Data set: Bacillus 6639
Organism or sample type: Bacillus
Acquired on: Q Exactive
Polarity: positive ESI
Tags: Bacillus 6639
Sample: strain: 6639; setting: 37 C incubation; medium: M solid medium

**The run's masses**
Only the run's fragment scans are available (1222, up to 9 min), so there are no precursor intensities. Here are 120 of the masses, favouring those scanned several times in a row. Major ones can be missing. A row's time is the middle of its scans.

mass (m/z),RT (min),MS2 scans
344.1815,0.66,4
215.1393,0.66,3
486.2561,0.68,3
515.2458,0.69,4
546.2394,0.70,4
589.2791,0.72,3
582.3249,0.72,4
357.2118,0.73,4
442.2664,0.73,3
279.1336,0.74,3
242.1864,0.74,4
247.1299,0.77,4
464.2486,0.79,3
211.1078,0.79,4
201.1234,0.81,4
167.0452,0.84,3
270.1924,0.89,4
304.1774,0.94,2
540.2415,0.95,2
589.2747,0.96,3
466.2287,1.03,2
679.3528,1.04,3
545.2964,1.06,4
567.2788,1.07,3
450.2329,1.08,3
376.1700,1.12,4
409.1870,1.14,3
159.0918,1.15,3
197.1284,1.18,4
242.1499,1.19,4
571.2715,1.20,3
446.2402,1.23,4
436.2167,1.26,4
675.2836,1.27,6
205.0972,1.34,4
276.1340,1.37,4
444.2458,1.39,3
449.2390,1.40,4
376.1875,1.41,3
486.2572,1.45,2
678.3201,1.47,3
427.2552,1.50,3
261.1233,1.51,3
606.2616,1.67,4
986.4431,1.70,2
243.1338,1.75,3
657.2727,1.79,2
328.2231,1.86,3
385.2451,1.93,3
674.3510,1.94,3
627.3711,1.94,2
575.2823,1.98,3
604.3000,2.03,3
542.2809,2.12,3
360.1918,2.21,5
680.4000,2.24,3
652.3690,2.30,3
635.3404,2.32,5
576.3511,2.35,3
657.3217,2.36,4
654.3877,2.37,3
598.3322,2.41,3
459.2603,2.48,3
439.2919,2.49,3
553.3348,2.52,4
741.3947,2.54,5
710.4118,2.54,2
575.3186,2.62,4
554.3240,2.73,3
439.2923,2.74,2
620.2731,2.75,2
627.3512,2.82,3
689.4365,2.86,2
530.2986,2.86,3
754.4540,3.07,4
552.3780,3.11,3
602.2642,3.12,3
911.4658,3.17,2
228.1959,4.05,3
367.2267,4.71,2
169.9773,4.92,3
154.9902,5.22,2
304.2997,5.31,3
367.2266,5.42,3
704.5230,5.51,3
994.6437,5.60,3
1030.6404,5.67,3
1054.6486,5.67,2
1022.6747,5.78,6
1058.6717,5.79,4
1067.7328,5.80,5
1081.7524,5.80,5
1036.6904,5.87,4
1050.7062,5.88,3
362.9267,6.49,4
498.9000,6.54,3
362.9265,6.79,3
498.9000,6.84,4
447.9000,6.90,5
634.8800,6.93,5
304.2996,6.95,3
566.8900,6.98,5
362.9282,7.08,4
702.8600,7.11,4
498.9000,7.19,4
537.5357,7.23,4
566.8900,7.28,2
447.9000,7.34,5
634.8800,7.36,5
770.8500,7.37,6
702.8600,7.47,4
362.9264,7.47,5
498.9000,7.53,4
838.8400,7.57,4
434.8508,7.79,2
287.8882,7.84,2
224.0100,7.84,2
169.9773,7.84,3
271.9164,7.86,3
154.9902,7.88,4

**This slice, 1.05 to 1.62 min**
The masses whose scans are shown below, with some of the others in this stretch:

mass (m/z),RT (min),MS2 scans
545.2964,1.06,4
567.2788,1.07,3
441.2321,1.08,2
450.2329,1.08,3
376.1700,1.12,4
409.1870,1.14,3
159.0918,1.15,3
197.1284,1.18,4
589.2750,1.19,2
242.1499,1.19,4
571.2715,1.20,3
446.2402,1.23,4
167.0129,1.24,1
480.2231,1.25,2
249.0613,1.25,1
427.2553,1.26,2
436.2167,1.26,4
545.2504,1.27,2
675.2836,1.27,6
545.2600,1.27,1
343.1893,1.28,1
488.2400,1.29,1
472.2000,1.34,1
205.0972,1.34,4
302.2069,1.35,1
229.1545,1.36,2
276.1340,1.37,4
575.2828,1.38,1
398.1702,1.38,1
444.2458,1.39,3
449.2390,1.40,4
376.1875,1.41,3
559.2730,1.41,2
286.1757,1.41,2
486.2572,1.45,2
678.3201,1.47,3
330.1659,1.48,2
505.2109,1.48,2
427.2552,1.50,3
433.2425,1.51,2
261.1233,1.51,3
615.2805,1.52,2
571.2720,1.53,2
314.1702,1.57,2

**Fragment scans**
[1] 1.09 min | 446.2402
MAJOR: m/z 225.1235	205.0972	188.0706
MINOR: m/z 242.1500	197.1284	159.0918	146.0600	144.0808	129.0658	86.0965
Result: Fragments: 225.1235 C11H17N2O3+, 205.0972 C11H13N2O2+, 188.0706 C11H10NO2+. Ion C22H32N5O5+, likely [M+H]+ of C22H31N5O5; structure open. Estimated probability 1.00.
Ranked candidates for C22H31N5O5 [M+H]+:
- CC(C)CC(NC(=O)C(N)CCC(N)=O)C(=O)NC(Cc1c[nH]c2ccccc12)C(=O)O (0.25)
- CCC(C)C(NC(=O)C(N)CCC(N)=O)C(=O)NC(Cc1c[nH]c2ccccc12)C(=O)O (0.06)
- CC(C)CC(N)C(=O)NC(CCC(N)=O)C(=O)NC(Cc1c[nH]c2ccccc12)C(=O)O (0.05)
- not listed (0.64)

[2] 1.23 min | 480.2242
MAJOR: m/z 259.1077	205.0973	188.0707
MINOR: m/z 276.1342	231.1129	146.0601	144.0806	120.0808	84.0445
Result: Assigned product ions: 259.1077 C14H15N2O3+, 188.0707 C11H10NO2+. [M+H]+ of C25H29N5O5; a weak lead is NC(=O)CCC(N)C(=O)NC(Cc1ccccc1)C(=O)NC(Cc1c[nH]c2ccccc12)C(=O)O or something close to it. Estimated probability 0.52.
Ranked candidates:
- NC(=O)CCC(N)C(=O)NC(Cc1ccccc1)C(=O)NC(Cc1c[nH]c2ccccc12)C(=O)O as [M+H]+ (0.41)
- O=C(CCC1NC(=O)C(Cc2ccccc2)NC1=O)NC(Cc1c[nH]c2ccccc12)C(=O)O as [M+NH4]+ (0.06)
- not listed (0.53)

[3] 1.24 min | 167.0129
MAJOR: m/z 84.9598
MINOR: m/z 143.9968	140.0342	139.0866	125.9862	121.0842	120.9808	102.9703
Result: Probably not a sample metabolite as such: calcium adduct ion, CaC5H7N2O2+. Estimated probability 0.86.

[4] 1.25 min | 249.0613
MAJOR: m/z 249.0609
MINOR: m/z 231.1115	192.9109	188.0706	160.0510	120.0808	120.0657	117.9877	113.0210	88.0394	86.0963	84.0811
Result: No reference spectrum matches. No formula scored well. By mass alone: 88.0394 C3H6NO2+.

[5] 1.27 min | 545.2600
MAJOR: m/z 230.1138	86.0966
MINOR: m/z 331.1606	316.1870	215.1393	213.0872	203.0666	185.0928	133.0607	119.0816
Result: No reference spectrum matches. Candidate ion formulas, none certain: C27H37N4O8+, score 0.08. By mass alone: 86.0966 C5H12N+. Often a marker: 86.0966 (leucine or isoleucine immonium); isomers are possible.

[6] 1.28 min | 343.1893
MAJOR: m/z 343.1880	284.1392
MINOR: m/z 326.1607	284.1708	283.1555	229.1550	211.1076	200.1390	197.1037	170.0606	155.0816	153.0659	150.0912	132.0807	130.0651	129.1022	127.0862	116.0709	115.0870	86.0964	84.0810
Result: Assigned product ions: 326.1607 C17H20N5O2+, 284.1392 C16H18N3O2+, 155.0816 C7H11N2O2+, 130.0651 C9H8N+. [M+H]+ of C17H22N6O2; a weak lead is NC(N)=NCCCC1NC(=O)C(Cc2c[nH]c3ccccc23)NC1=O or something close to it. Estimated probability 0.54.

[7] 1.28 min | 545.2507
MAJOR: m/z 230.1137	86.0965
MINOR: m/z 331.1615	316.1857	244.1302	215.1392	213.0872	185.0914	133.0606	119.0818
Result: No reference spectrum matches. No formula scored well. By mass alone: 86.0965 C5H12N+. Often a marker: 86.0965 (leucine or isoleucine immonium); isomers are possible.

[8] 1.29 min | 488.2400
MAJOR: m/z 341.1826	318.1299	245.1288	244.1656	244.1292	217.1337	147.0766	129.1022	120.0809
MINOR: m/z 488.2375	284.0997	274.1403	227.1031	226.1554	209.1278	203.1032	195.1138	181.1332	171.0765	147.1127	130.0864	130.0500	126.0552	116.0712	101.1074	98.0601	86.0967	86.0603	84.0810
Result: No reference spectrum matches. No formula scored well. By mass alone: 147.0766 C5H11N2O3+, 129.1022 C6H13N2O+, 120.0809 C8H10N+, 86.0603 C4H8NO+, 84.0810 C5H10N+. Often a marker: 120.0809 (phenylalanine immonium), 84.0810 (lysine or pipecolate immonium); isomers are possible.

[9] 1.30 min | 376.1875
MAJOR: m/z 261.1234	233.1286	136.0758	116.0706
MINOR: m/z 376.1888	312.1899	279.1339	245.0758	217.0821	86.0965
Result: Fragment formulas: 261.1234 C14H17N2O3+, 233.1286 C13H17N2O2+. Likely Pro-Tyr-Pro, O=C(NC(Cc1ccc(O)cc1)C(=O)N1CCCC1C(=O)O)C1CCCN1 or a close isomer (C19H25N3O5, [M+H]+). Estimated probability 0.72.

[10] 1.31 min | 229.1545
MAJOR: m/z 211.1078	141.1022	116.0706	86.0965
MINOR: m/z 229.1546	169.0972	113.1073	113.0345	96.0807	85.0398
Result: Peaks explained: 169.0972 C8H13N2O2+, 141.1022 C7H13N2O+, 116.0706 C5H10NO2+, 113.0345 C4H5N2O2+, 86.0965 C5H12N+, 85.0398 C3H5N2O+. [M+H]+ of C11H20N2O3; a weak lead is 1-[(2S)-2-aminohexanoyl]pyrrolidine-2-carboxylic acid, CCCCC(N)C(=O)N1CCCC1C(=O)O or something close to it. Estimated probability 0.50.

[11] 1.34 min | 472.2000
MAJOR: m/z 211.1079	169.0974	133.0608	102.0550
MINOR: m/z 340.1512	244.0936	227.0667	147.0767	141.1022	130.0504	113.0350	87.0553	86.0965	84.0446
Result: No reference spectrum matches. No formula scored well. By mass alone: 169.0974 C8H13N2O2+, 141.1022 C7H13N2O+, 102.0550 C4H8NO2+, 87.0553 C3H7N2O+, 84.0446 C4H6NO+. Often a marker: 84.0446 (glutamate or glutamine fragment); isomers are possible.

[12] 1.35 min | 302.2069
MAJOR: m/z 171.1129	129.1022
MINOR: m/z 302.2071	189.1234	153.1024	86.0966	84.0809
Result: Fragment formulas: 171.1129 C8H15N2O2+, 153.1024 C8H13N2O+, 129.1022 C6H13N2O+, 84.0809 C5H10N+. Ion C14H28N3O4+, likely [M+H]+ of C14H27N3O4; structure open. Estimated probability 0.99.
Ranked candidates for C14H27N3O4 [M+H]+:
- CC(=O)NC(CCCCN)C(=O)NC(CC(C)C)C(=O)O (in silico) (0.08)
- CCC(C)C(NC(=O)C(CCCCN)NC(C)=O)C(=O)O (in silico) (0.03)
- not listed (0.89)

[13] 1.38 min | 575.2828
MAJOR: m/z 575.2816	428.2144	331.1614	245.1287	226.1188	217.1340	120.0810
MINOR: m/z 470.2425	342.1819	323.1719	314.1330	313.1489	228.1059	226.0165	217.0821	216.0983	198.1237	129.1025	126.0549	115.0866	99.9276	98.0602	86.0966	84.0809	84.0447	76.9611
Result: Likely NC(=O)CCC(NC(=O)C1CCCN1C(=O)C1CCCN1C(=O)C(N)Cc1ccccc1)C(=O)NC(CO)C(=O)O or a close isomer (C27H38N6O8, [M+H]+). Estimated probability 0.78. Likely class: Polypeptides.

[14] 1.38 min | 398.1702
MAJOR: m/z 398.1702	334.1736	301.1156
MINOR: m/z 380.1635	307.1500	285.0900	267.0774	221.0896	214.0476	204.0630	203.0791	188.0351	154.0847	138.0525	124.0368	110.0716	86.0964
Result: Appears at about the same time as scan 9, and together they fit one molecule, C19H25N3O5, as [M+H]+ there and [M+Na]+ here. The ion is then C19H25N3NaO5+.

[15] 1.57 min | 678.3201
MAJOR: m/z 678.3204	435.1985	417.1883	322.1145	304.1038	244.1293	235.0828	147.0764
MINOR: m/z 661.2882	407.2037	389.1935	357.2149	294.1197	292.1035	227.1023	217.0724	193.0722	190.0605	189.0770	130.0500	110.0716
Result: Assigned product ions: 389.1935 C18H25N6O4+, 244.1293 C10H18N3O4+, 235.0828 C10H11N4O3+, 147.0764 C5H11N2O3+. Best ion formula, uncertain: C29H44N9O10+. Estimated probability 0.85.

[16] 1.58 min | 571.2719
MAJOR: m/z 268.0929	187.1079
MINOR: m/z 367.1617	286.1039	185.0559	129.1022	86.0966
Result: Assigned ions: 367.1617 C16H23N4O6+, 286.1039 C11H16N3O6+, 268.0929 C11H14N3O5+, 187.1079 C8H15N2O3+, 185.0559 C7H9N2O4+, 86.0966 C5H12N+. Ion C24H39N6O10+, likely [M+H]+ of C24H38N6O10; structure open. Estimated probability 0.82.

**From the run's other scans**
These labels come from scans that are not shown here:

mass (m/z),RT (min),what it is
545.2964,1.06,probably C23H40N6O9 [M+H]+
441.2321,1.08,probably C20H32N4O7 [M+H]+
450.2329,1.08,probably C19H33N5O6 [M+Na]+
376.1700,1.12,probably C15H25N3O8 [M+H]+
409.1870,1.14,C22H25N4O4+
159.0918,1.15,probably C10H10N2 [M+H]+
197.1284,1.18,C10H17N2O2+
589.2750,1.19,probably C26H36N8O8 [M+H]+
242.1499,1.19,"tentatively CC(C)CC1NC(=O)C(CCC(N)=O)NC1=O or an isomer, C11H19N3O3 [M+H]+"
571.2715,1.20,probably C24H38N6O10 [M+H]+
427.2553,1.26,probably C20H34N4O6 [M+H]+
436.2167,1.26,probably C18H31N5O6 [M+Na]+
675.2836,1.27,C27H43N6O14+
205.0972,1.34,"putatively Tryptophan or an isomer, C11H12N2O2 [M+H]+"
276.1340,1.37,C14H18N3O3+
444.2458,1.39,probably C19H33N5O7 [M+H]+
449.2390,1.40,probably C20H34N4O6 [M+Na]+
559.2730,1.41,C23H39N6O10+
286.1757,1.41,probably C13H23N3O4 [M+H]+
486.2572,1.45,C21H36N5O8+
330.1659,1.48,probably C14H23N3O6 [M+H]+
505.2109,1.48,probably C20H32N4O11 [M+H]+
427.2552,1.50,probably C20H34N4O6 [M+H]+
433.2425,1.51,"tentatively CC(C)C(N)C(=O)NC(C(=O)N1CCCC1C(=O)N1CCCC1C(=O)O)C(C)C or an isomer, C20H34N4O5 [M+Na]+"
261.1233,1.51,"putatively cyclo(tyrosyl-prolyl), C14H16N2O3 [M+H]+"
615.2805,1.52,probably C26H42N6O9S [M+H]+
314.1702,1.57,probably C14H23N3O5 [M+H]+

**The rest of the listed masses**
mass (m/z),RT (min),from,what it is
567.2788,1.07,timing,probably [M+Na]+ of the molecule that gives 545.2964 (C23H40N6O9)
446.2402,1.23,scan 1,probably C22H31N5O5 [M+H]+
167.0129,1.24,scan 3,probably a calcium adduct ion
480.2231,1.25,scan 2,"tentatively NC(=O)CCC(N)C(=O)NC(Cc1ccccc1)C(=O)NC(Cc1c[nH]c2ccccc12)C(=O)O or an isomer, C25H29N5O5 [M+H]+"
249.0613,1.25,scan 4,unassigned
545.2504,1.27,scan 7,unassigned
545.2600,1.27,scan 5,unassigned
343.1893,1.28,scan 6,"tentatively NC(N)=NCCCC1NC(=O)C(Cc2c[nH]c3ccccc23)NC1=O or an isomer, C17H22N6O2 [M+H]+"
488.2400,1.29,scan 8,unassigned
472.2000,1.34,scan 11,unassigned
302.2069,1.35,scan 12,probably C14H27N3O4 [M+H]+
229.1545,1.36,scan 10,"tentatively 1-[(2S)-2-aminohexanoyl]pyrrolidine-2-carboxylic acid or an isomer, C11H20N2O3 [M+H]+"
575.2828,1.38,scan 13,"likely NC(=O)CCC(NC(=O)C1CCCN1C(=O)C1CCCN1C(=O)C(N)Cc1ccccc1)C(=O)NC(CO)C(=O)O or an isomer, C27H38N6O8 [M+H]+"
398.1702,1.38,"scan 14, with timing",probably [M+Na]+ of the molecule that gives 376.1875 (likely Pro-Tyr-Pro or an isomer)
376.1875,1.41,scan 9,"likely Pro-Tyr-Pro or an isomer, C19H25N3O5 [M+H]+"
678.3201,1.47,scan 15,tentatively C29H44N9O10+
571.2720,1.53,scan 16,probably C24H38N6O10 [M+H]+

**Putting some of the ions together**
- At 1.06 min, 2 masses probably come from one molecule, C23H40N6O9: 545.2964 [M+H]+ and 567.2788 [M+Na]+.
- At 1.41 min, 2 masses probably come from one molecule, likely Pro-Tyr-Pro or an isomer (C19H25N3O5): 376.1875 [M+H]+ and 398.1702 [M+Na]+.